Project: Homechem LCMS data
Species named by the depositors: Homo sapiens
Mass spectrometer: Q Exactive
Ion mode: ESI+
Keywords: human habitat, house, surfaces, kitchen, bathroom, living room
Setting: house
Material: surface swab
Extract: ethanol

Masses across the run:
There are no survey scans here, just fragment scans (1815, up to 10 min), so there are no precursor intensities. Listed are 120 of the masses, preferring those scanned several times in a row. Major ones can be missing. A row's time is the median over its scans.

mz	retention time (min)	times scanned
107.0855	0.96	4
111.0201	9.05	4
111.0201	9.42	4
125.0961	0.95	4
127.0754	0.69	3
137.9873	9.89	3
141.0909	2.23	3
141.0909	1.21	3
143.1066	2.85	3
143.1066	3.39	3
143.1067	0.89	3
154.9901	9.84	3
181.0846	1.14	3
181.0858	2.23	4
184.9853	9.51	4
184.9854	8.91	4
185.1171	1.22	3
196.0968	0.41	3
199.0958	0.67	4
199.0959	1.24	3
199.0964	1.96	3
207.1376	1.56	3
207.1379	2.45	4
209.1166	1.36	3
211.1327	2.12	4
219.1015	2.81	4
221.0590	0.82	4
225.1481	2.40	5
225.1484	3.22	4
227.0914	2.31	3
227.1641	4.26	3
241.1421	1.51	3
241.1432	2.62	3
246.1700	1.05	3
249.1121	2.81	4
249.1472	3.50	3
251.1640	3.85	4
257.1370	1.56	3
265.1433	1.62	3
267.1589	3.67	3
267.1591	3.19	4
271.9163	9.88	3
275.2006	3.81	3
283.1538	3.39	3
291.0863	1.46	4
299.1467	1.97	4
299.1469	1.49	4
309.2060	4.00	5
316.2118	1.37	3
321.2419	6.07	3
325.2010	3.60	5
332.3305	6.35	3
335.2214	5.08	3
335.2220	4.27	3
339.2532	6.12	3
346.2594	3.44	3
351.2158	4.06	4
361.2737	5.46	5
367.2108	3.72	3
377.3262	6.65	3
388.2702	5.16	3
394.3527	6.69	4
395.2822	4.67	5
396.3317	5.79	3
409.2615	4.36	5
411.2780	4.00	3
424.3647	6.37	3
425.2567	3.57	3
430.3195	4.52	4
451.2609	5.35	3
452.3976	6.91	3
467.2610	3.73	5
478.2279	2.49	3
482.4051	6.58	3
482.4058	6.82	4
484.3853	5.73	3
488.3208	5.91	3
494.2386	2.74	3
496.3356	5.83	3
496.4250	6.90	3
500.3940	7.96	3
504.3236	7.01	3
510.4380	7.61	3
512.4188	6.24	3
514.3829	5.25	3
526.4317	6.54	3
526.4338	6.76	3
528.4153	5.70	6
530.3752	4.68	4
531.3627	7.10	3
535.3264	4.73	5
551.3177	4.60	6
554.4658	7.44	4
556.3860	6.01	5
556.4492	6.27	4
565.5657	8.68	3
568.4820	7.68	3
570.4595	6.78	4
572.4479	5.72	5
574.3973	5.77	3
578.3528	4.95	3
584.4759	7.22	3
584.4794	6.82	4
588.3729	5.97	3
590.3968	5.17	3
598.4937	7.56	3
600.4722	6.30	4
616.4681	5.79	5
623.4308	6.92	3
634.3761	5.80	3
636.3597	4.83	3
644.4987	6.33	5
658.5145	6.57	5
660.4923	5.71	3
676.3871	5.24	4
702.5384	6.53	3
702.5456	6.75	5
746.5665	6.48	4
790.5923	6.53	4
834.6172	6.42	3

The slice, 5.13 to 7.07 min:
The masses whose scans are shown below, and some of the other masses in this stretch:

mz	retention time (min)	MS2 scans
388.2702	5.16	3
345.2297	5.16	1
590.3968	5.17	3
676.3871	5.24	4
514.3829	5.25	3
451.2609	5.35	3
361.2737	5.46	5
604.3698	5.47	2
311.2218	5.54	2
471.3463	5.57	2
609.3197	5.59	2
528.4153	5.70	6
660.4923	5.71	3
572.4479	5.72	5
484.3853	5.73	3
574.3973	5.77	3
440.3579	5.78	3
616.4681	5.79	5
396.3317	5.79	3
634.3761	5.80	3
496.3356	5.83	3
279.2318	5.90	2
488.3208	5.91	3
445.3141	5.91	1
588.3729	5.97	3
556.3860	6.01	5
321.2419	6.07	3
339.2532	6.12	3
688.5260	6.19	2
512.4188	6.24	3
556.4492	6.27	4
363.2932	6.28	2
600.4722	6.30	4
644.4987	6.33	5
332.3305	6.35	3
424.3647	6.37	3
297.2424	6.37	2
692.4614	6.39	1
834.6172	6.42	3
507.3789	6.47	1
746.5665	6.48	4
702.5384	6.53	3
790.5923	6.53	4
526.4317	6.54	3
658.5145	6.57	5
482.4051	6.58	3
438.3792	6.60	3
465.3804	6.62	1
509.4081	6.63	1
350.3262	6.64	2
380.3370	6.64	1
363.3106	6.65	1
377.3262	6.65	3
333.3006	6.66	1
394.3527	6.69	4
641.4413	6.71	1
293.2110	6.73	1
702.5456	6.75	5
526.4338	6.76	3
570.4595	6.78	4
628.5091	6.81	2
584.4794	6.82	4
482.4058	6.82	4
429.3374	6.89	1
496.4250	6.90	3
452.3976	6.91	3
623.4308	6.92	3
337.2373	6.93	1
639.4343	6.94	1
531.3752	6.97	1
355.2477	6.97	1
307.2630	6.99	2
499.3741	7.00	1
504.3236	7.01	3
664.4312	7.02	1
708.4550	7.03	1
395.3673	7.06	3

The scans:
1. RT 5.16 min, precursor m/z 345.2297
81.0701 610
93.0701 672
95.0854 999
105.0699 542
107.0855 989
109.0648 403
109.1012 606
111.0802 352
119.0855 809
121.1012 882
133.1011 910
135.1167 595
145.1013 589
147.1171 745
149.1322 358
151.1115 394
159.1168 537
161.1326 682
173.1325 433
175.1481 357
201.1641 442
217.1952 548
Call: By mass alone: 173.1325 C13H17+, 161.1326 C12H17+, 159.1168 C12H15+, 151.1115 C10H15O+, 149.1322 C11H17+, 147.1171 C11H15+, 145.1013 C11H13+, 135.1167 C10H15+, 119.0855 C9H11+, 111.0802 C7H11O+, 109.1012 C8H13+, 109.0648 C7H9O+, 107.0855 C8H11+, 105.0699 C8H9+, 95.0854 C7H11+, 93.0701 C7H9+, 81.0701 C6H9+.

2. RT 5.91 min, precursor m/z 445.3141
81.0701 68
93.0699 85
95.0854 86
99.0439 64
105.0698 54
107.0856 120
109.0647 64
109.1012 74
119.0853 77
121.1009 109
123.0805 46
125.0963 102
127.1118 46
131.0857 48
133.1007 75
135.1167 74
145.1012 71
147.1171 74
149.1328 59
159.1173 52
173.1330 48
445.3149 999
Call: Ion C22H46NaO7+, likely [M+Na]+ of C22H46O7; structure open. Class: Organooxygen compounds. Another ion of the same compound would help confirm this.
Peak assignments: 445.3149 precursor; 173.1330 C13H17+; 159.1173 C12H15+; 149.1328 C11H17+; 147.1171 C11H15+; 145.1012 C11H13+; 135.1167 C10H15+; 131.0857 C10H11+; 127.1118 C8H15O+; 119.0853 C9H11+; 109.1012 C8H13+; 109.0647 C7H9O+; 107.0856 C8H11+; 105.0698 C8H9+; 99.0439 C5H7O2+; 95.0854 C7H11+; 93.0699 C7H9+; 81.0701 C6H9+

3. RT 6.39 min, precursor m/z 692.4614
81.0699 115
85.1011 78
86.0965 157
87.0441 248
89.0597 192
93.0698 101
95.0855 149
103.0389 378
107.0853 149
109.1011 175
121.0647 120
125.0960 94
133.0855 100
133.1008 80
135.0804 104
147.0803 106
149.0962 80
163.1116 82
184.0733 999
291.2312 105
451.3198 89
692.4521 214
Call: Formula only (level 4): ion C39H67NO7P+; adduct uncertain.
Peak assignments: 291.2312 C19H31O2+; 184.0733 C5H15NO4P+; 163.1116 C11H15O+; 149.0962 C10H13O+; 147.0803 C10H11O+; 121.0647 C8H9O+; 109.1011 C8H13+; 107.0853 C8H11+; 103.0389 C4H7O3+; 95.0855 C7H11+; 93.0698 C7H9+; 87.0441 C4H7O2+; 86.0965 C5H12N+; 85.1011 C6H13+; 81.0699 C6H9+

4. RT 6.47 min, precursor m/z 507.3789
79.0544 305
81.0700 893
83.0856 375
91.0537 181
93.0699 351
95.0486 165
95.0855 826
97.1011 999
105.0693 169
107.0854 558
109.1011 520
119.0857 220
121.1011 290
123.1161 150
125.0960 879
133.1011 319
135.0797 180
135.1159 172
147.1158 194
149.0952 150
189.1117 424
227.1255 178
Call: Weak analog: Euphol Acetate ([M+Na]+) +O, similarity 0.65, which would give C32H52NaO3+. Tentative formulas, best first: C29H51N2O5+, score 0.80; C27H56O6P+, score 0.12. If C29H51N2O5+: assigned product ions: 189.1117 C9H17O4+, 149.0952 C10H13O+, 147.1158 C11H15+, 135.1159 C10H15+, 123.1161 C9H15+, 119.0857 C9H11+, 109.1011 C8H13+, 107.0854 C8H11+, 105.0693 C8H9+, 97.1011 C7H13+, 95.0855 C7H11+, 95.0486 C6H7O+, 93.0699 C7H9+, 91.0537 C7H7+, 83.0856 C6H11+, 81.0700 C6H9+, 79.0544 C6H7+.

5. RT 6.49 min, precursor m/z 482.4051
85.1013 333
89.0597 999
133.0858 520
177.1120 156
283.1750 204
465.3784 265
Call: Ion C25H56NO7+, likely [M+NH4]+ of C25H52O7; structure open. Class: Organooxygen compounds.
Peak assignments: 465.3784 C25H53O7+ loss of NH3; 283.1750 C12H27O7+; 85.1013 C6H13+

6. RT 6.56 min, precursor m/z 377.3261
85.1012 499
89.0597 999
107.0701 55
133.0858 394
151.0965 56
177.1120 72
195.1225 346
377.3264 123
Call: Ion C21H45O5+, likely [M+H]+ of C21H44O5; structure open.
Peak assignments: 377.3264 precursor; 195.1225 C8H19O5+; 151.0965 C6H15O4+; 107.0701 C4H11O3+; 85.1012 C6H13+
Structure candidates for C21H44O5 [M+H]+, most likely first: 2-[2-[2-(2-tridecoxyethoxy)ethoxy]ethoxy]ethanol, CCCCCCCCCCCCCOCCOCCOCCOCCO 0.43; 2-[2-[2-[2-(11-methyldodecoxy)ethoxy]ethoxy]ethoxy]ethanol, CC(C)CCCCCCCCCCOCCOCCOCCOCCO 0.05; other 0.52

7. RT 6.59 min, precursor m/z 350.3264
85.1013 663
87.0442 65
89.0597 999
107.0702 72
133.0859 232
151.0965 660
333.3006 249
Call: Ion C19H44NO4+, likely [M+NH4]+ of C19H40O4; structure open.
Peak assignments: 333.3006 C19H41O4+ loss of NH3; 151.0965 C6H15O4+; 107.0702 C4H11O3+; 87.0442 C4H7O2+; 85.1013 C6H13+
Structure candidates for C19H40O4 [M+NH4]+, most likely first: 2-[2-(2-tridecoxyethoxy)ethoxy]ethanol, CCCCCCCCCCCCCOCCOCCOCCO 0.46; 2-[2-[2-(11-methyldodecoxy)ethoxy]ethoxy]ethanol, CC(C)CCCCCCCCCCOCCOCCOCCO 0.05; CCCCCCCCCCCCOCCCOCCOCCO (in silico) 0.03; other 0.46

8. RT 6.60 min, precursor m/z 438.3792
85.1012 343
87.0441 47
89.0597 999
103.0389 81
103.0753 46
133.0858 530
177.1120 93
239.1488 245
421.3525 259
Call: Ion C23H52NO6+, likely [M+NH4]+ of C23H48O6; structure open. Class: Organooxygen compounds.
Peak assignments: 421.3525 C23H49O6+ loss of NH3; 239.1488 C10H23O6+; 103.0753 C5H11O2+; 103.0389 C4H7O3+; 87.0441 C4H7O2+; 85.1012 C6H13+

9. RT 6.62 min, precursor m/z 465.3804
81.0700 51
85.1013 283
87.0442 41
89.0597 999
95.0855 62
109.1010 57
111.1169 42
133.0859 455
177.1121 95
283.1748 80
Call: Elutes with scan 5, and together they fit one molecule, C25H52O7, as [M+NH4]+ there and [M+H]+ here. That would make the ion C25H53O7+.
Peak assignments: 283.1748 C12H27O7+; 111.1169 C8H15+; 109.1010 C8H13+; 95.0855 C7H11+; 87.0442 C4H7O2+; 85.1013 C6H13+; 81.0700 C6H9+

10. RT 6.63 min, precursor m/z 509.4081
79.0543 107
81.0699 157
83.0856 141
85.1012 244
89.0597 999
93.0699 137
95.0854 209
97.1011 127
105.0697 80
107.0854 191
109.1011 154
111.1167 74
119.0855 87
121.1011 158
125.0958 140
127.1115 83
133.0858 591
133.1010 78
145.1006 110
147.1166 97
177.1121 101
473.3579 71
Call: By mass alone: 147.1166 C11H15+, 145.1006 C11H13+, 127.1115 C8H15O+, 119.0855 C9H11+, 111.1167 C8H15+, 109.1011 C8H13+, 107.0854 C8H11+, 105.0697 C8H9+, 97.1011 C7H13+, 95.0854 C7H11+, 93.0699 C7H9+, 89.0597 C4H9O2+, 85.1012 C6H13+, 83.0856 C6H11+, 81.0699 C6H9+, 79.0543 C6H7+. Possible markers: 89.0597 (polyethylene glycol unit).

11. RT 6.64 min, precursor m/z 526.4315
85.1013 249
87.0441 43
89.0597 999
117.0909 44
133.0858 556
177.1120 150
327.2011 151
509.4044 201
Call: Ion C27H60NO8+, likely [M+NH4]+ of C27H56O8; structure open.
Peak assignments: 509.4044 C27H57O8+ loss of NH3; 327.2011 C14H31O8+; 117.0909 C6H13O2+; 87.0441 C4H7O2+; 85.1013 C6H13+
Structure candidates for C27H56O8 [M+NH4]+, most likely first: CCCCCCCCCCCCCOCCOCCOCCOCCOCCOCCOCCO 0.19; CCCCCCCCCCCC(C)OCCOCCOCCOCCOCCOCCOCCO (in silico) 0.10; other 0.71

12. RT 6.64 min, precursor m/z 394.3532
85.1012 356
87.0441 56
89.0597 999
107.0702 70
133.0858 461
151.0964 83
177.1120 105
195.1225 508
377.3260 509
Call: Elutes with scan 6, and the two masses fit one molecule, C21H44O5, as [M+H]+ there and [M+NH4]+ here. The ion is then C21H48NO5+.
Peak assignments: 377.3260 C21H45O5+ loss of NH3; 195.1225 C8H19O5+; 151.0964 C6H15O4+; 107.0702 C4H11O3+; 87.0441 C4H7O2+; 85.1012 C6H13+
Structure candidates for C21H44O5 [M+NH4]+, most likely first: 2-[2-[2-(2-tridecoxyethoxy)ethoxy]ethoxy]ethanol, CCCCCCCCCCCCCOCCOCCOCCOCCO 0.39; 2-[2-[2-[2-(11-methyldodecoxy)ethoxy]ethoxy]ethoxy]ethanol, CC(C)CCCCCCCCCCOCCOCCOCCOCCO 0.11; CCCCCCCCCC(C)CCOCCOCCOCCOCCO (in silico) 0.03; other 0.47

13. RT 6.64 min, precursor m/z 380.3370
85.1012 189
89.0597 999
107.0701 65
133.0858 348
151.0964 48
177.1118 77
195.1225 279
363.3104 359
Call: Likely 3,6,9,12-Tetraoxatetracosan-1-ol, CCCCCCCCCCCCOCCOCCOCCOCCO or a close isomer (C20H42O5, [M+NH4]+). Class: Organooxygen compounds.
Peak assignments: 363.3104 C20H43O5+ loss of NH3; 195.1225 C8H19O5+; 151.0964 C6H15O4+; 107.0701 C4H11O3+; 85.1012 C6H13+

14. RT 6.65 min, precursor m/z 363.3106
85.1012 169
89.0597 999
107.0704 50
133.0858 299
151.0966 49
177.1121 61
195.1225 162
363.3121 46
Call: Comes out with scan 13, and the two masses fit one molecule, C20H42O5, as [M+NH4]+ there and [M+H]+ here. So this ion is probably C20H43O5+.
Peak assignments: 363.3121 precursor; 195.1225 C8H19O5+; 151.0966 C6H15O4+; 107.0704 C4H11O3+; 85.1012 C6H13+

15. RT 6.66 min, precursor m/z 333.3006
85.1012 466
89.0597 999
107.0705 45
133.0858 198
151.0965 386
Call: Appears at about the same time as scan 7, and together they fit one molecule, C19H40O4, as [M+NH4]+ there and [M+H]+ here. That would make the ion C19H41O4+.
Peak assignments: 151.0965 C6H15O4+; 107.0705 C4H11O3+; 85.1012 C6H13+

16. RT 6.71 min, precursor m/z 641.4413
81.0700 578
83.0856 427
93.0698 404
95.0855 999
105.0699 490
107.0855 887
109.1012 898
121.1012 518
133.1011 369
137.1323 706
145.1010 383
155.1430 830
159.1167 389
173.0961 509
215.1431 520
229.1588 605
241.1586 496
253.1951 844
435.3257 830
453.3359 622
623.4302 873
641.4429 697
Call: The ion is C39H61O7+.
Peak assignments: 641.4429 precursor; 623.4302 C39H59O6+ loss of H2O; 453.3359 C30H45O3+; 435.3257 C30H43O2+; 253.1951 C19H25+; 241.1586 C17H21O+; 229.1588 C16H21O+; 215.1431 C15H19O+; 173.0961 C12H13O+; 159.1167 C12H15+; 155.1430 C10H19O+; 145.1010 C11H13+; 137.1323 C10H17+; 109.1012 C8H13+; 107.0855 C8H11+; 105.0699 C8H9+; 95.0855 C7H11+; 93.0698 C7H9+; 83.0856 C6H11+; 81.0700 C6H9+

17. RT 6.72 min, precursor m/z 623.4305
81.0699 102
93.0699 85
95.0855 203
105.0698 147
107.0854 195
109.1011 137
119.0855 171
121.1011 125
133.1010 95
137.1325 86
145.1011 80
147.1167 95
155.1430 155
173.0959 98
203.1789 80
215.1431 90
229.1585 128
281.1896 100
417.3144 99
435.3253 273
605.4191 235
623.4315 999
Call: The ion is C39H59O6+.
Peak assignments: 623.4315 precursor; 605.4191 C39H57O5+ loss of H2O; 435.3253 C30H43O2+; 417.3144 C30H41O+; 281.1896 C20H25O+; 229.1585 C16H21O+; 215.1431 C15H19O+; 203.1789 C15H23+; 173.0959 C12H13O+; 155.1430 C10H19O+; 147.1167 C11H15+; 145.1011 C11H13+; 137.1325 C10H17+; 119.0855 C9H11+; 109.1011 C8H13+; 107.0854 C8H11+; 105.0698 C8H9+; 95.0855 C7H11+; 93.0699 C7H9+; 81.0699 C6H9+

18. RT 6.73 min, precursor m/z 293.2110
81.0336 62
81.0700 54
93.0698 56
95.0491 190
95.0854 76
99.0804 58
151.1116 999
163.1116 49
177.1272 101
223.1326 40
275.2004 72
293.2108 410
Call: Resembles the [M+H-H2O]+ spectrum of FA 18:3;O (m/z 277.2162); the precursor differs by +O. Ion formula C18H29O3+. The formula is firmer than the structure.
Peak assignments: 293.2108 precursor; 275.2004 C18H27O2+ loss of H2O; 223.1326 C13H19O3+ loss of C5H10; 177.1272 C12H17O+; 163.1116 C11H15O+; 151.1116 C10H15O+; 99.0804 C6H11O+; 95.0854 C7H11+; 95.0491 C6H7O+; 93.0698 C7H9+; 81.0700 C6H9+

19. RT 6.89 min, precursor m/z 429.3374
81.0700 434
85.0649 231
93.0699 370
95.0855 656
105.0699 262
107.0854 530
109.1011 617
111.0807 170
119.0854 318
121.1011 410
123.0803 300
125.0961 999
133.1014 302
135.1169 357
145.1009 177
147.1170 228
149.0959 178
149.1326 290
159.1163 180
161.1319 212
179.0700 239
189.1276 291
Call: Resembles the [M+H-2H2O]+ spectrum of Obeticholic acid (CCC1C(O)C2C3CCC(C(C)CCC(=O)O)C3(C)CCC2C2(C)CCC(O)CC12, m/z 385.3101); the precursor differs by +C2H4O. Ion formula C28H45O3+. The link is tentative.
Peak assignments: 189.1276 C13H17O+; 161.1319 C12H17+; 159.1163 C12H15+; 149.1326 C11H17+; 149.0959 C10H13O+; 147.1170 C11H15+; 145.1009 C11H13+; 135.1169 C10H15+; 119.0854 C9H11+; 111.0807 C7H11O+; 109.1011 C8H13+; 107.0854 C8H11+; 105.0699 C8H9+; 95.0855 C7H11+; 93.0699 C7H9+; 81.0700 C6H9+

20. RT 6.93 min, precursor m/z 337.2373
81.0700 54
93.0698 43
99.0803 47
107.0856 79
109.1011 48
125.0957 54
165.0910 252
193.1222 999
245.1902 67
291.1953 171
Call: The ion is C20H33O4+. Class: Fatty Acyls.
Peak assignments: 291.1953 C18H27O3+ loss of C2H6O; 245.1902 C17H25O+ loss of C3H8O3; 193.1222 C12H17O2+; 165.0910 C10H13O2+; 109.1011 C8H13+; 107.0856 C8H11+; 99.0803 C6H11O+; 93.0698 C7H9+; 81.0700 C6H9+

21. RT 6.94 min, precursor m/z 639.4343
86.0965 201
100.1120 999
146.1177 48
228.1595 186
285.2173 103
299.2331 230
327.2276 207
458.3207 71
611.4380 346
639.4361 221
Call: Ion C33H59N4O8+, likely [M+H]+ of C33H58N4O8; structure open. Class: Peptidomimetics.
Peak assignments: 639.4361 precursor; 611.4380 C32H59N4O7+ loss of CO; 458.3207 C23H44N3O6+; 327.2276 C17H31N2O4+; 299.2331 C16H31N2O3+; 285.2173 C15H29N2O3+; 228.1595 C12H22NO3+; 146.1177 C7H16NO2+; 100.1120 C6H14N+; 86.0965 C5H12N+

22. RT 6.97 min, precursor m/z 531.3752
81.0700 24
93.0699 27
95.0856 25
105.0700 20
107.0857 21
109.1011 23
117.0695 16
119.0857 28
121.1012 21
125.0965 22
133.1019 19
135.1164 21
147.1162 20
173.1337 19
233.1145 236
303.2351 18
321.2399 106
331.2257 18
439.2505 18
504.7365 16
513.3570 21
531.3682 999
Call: By mass alone: 147.1162 C11H15+, 135.1164 C10H15+, 119.0857 C9H11+, 117.0695 C9H9+, 109.1011 C8H13+, 107.0857 C8H11+, 105.0700 C8H9+, 95.0856 C7H11+, 93.0699 C7H9+, 81.0700 C6H9+.

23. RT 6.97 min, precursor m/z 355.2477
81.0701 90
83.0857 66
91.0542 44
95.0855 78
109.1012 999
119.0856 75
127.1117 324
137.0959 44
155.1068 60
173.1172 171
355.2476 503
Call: The ion is C20H35O5+.
Peak assignments: 355.2476 precursor; 173.1172 C9H17O3+; 155.1068 C9H15O2+; 137.0959 C9H13O+; 127.1117 C8H15O+; 119.0856 C9H11+; 109.1012 C8H13+; 95.0855 C7H11+; 91.0542 C7H7+; 83.0857 C6H11+; 81.0701 C6H9+

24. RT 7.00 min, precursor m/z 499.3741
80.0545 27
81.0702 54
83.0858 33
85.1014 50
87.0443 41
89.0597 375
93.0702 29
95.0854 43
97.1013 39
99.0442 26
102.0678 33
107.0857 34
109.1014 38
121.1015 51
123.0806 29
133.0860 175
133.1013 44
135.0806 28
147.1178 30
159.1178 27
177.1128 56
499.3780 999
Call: Tentative composition C30H52NaO4+. A better scan would help confirm this.
Peak assignments: 499.3780 precursor; 109.1014 C8H13+; 107.0857 C8H11+; 99.0442 C5H7O2+; 97.1013 C7H13+; 95.0854 C7H11+; 93.0702 C7H9+; 87.0443 C4H7O2+; 85.1014 C6H13+; 83.0858 C6H11+; 81.0702 C6H9+

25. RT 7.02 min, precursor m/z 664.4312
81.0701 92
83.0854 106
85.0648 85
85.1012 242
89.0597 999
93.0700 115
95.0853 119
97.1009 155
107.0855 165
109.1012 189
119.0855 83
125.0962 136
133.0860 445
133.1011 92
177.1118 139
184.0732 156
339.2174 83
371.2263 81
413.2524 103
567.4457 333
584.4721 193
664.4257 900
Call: By mass alone: 119.0855 C9H11+, 109.1012 C8H13+, 107.0855 C8H11+, 97.1009 C7H13+, 95.0853 C7H11+, 93.0700 C7H9+, 89.0597 C4H9O2+, 85.1012 C6H13+, 85.0648 C5H9O+, 83.0854 C6H11+, 81.0701 C6H9+. Possible markers: 89.0597 (polyethylene glycol unit).

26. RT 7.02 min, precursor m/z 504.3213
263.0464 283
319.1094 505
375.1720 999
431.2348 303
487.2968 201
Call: [M+NH4]+ of C29H43O4P; best candidate, uncertain: CC(C)(C)c1cc2c(c(C(C)(C)C)c1)OP(=O)(O)Oc1c(cc(C(C)(C)C)cc1C(C)(C)C)C2.
Peak assignments: 487.2968 C29H44O4P+ loss of NH3; 431.2348 C25H36O4P+ loss of C4H11N; 375.1720 C21H28O4P+; 319.1094 C17H20O4P+; 263.0464 C13H12O4P+
Structure candidates for C29H43O4P [M+NH4]+, most likely first: CC(C)(C)c1cc2c(c(C(C)(C)C)c1)OP(=O)(O)Oc1c(cc(C(C)(C)C)cc1C(C)(C)C)C2 0.62; other 0.38

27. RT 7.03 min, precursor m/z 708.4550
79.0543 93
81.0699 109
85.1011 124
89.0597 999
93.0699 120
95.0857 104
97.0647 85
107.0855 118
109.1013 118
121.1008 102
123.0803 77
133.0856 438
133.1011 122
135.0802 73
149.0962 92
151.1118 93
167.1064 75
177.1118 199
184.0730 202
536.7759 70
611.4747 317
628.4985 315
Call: [M+NH4]+ of C32H66O13S; a weak lead is CCCCCCCCCCCCCCOCCOCCOCCOCCOCCOCCOCCOCCOCCOS(=O)(=O)O or something close to it.
Peak assignments: 611.4747 C32H67O10+ loss of H3NO3S; 177.1118 C8H17O4+; 167.1064 C10H15O2+; 151.1118 C10H15O+; 149.0962 C10H13O+; 109.1013 C8H13+; 107.0855 C8H11+; 97.0647 C6H9O+; 95.0857 C7H11+; 93.0699 C7H9+; 89.0597 C4H9O2+; 85.1011 C6H13+; 81.0699 C6H9+; 79.0543 C6H7+

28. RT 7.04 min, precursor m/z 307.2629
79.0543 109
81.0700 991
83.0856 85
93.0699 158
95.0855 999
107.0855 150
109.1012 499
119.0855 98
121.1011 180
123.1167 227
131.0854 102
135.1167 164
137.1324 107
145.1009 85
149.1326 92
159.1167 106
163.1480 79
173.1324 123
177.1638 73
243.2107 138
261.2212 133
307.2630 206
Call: Ion C20H35O2+, likely [M+H]+ of C20H34O2; structure open. Class: Fatty Acyls.
Peak assignments: 307.2630 precursor; 261.2212 C18H29O+ loss of C2H6O; 243.2107 C18H27+; 177.1638 C13H21+; 163.1480 C12H19+; 159.1167 C12H15+; 149.1326 C11H17+; 145.1009 C11H13+; 137.1324 C10H17+; 135.1167 C10H15+; 131.0854 C10H11+; 123.1167 C9H15+; 119.0855 C9H11+; 109.1012 C8H13+; 107.0855 C8H11+; 95.0855 C7H11+; 93.0699 C7H9+; 83.0856 C6H11+; 81.0700 C6H9+; 79.0543 C6H7+

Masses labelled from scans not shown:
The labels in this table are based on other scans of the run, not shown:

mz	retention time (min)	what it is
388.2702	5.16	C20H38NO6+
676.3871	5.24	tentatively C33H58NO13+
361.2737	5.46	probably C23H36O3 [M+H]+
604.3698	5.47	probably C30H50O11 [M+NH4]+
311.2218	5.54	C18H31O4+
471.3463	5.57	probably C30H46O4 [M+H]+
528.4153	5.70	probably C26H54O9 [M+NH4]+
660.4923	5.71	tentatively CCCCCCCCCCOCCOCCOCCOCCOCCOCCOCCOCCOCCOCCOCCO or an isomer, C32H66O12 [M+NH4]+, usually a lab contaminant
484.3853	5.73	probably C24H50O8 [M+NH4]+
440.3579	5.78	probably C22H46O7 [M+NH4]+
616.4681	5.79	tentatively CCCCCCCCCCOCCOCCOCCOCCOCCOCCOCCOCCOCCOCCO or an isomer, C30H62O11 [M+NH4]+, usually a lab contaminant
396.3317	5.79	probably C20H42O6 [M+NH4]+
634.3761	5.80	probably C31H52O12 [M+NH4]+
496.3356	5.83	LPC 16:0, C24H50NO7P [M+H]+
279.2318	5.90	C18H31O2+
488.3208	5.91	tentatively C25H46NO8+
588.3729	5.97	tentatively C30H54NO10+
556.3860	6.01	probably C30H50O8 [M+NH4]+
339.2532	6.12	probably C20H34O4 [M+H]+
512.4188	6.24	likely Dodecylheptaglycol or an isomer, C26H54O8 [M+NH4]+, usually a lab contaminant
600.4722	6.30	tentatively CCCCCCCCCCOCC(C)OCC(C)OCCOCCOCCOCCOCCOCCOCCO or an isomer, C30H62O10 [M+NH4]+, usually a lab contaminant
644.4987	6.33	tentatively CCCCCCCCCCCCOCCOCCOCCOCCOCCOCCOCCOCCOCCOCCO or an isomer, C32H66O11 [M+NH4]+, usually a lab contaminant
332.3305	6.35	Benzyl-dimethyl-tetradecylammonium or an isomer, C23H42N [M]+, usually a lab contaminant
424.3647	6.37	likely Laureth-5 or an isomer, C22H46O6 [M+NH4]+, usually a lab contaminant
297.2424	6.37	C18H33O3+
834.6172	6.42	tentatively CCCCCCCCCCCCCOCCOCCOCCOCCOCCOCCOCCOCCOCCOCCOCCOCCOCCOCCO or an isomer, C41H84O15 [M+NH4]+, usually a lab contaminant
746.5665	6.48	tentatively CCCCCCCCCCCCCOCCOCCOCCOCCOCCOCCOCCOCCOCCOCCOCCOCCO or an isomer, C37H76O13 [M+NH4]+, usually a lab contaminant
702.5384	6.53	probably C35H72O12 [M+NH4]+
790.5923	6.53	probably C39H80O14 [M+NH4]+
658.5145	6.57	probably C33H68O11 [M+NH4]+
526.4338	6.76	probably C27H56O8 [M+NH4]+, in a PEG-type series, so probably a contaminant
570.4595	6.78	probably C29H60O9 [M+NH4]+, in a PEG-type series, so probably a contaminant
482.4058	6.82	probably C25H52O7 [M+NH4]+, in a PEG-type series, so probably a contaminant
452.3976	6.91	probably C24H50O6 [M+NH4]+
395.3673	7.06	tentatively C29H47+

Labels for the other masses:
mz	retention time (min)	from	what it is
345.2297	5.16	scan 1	not assigned
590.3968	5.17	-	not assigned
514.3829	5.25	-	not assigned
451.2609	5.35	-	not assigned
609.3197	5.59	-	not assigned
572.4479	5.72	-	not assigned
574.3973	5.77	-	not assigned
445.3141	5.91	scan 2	probably C22H46O7 [M+Na]+
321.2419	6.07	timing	probably [M+H-H2O]+ of the molecule that gives 339.2532 (C20H34O4)
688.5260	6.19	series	likely a PEG-type polymer or detergent, one of a series with steps of C2H4O
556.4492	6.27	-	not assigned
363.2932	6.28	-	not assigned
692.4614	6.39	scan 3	C39H67NO7P+
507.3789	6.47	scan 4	not assigned
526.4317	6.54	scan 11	probably C27H56O8 [M+NH4]+, in a PEG-type series, so probably a contaminant
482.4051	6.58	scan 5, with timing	probably [M+NH4]+ of the molecule that gives 465.3804 (C25H52O7), in a PEG-type series, so probably a contaminant
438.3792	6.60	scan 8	probably C23H48O6 [M+NH4]+, in a PEG-type series, so probably a contaminant
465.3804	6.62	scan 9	probably C25H52O7 [M+H]+, in a PEG-type series, so probably a contaminant
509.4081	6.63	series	likely a PEG-type polymer or detergent, one of a series with steps of C2H4O
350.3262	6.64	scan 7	probably C19H40O4 [M+NH4]+, in a PEG-type series, so probably a contaminant
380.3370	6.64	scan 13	likely 3,6,9,12-Tetraoxatetracosan-1-ol or an isomer, C20H42O5 [M+NH4]+, usually a lab contaminant
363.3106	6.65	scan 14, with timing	probably [M+H]+ of the molecule that gives 380.3370 (likely 3,6,9,12-Tetraoxatetracosan-1-ol or an isomer), usually a lab contaminant
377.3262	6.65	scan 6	probably C21H44O5 [M+H]+, in a PEG-type series, so probably a contaminant
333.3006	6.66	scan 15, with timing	probably [M+H]+ of the molecule that gives 350.3262 (C19H40O4), in a PEG-type series, so probably a contaminant
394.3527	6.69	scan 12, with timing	probably [M+NH4]+ of the molecule that gives 377.3262 (C21H44O5), in a PEG-type series, so probably a contaminant
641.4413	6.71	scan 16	C39H61O7+
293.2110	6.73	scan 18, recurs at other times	C18H29O3+ (perhaps background, or a peak's tail)
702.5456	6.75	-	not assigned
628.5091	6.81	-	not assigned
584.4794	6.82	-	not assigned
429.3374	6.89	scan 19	C28H45O3+
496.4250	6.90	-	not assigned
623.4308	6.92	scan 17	C39H59O6+
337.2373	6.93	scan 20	C20H33O4+
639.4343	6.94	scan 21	probably C33H58N4O8 [M+H]+
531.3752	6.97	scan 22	not assigned
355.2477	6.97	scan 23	C20H35O5+
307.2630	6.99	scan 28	probably C20H34O2 [M+H]+
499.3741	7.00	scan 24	tentatively C30H52NaO4+
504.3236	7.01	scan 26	tentatively CC(C)(C)c1cc2c(c(C(C)(C)C)c1)OP(=O)(O)Oc1c(cc(C(C)(C)C)cc1C(C)(C)C)C2, C29H43O4P [M+NH4]+, usually a lab contaminant
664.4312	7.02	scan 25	not assigned
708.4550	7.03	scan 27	tentatively CCCCCCCCCCCCCCOCCOCCOCCOCCOCCOCCOCCOCCOCCOS(=O)(=O)O or an isomer, C32H66O13S [M+NH4]+, usually a lab contaminant

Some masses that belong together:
- At 6.12 min, 2 masses probably come from one molecule, C20H34O4: 339.2532 [M+H]+ and 321.2419 [M+H-H2O]+.
- At 6.62 min, 2 masses probably come from one molecule, C25H52O7, in a PEG-type series, so probably a contaminant: 465.3804 [M+H]+ and 482.4051 [M+NH4]+.
- At 6.64 min, 2 masses probably come from one molecule, C19H40O4, in a PEG-type series, so probably a contaminant: 350.3262 [M+NH4]+ and 333.3006 [M+H]+.
- At 6.64 min, 2 masses probably come from one molecule, likely 3,6,9,12-Tetraoxatetracosan-1-ol or an isomer (C20H42O5), usually a lab contaminant: 380.3370 [M+NH4]+ and 363.3106 [M+H]+.
- At 6.65 min, 2 masses probably come from one molecule, C21H44O5, in a PEG-type series, so probably a contaminant: 377.3262 [M+H]+ and 394.3527 [M+NH4]+.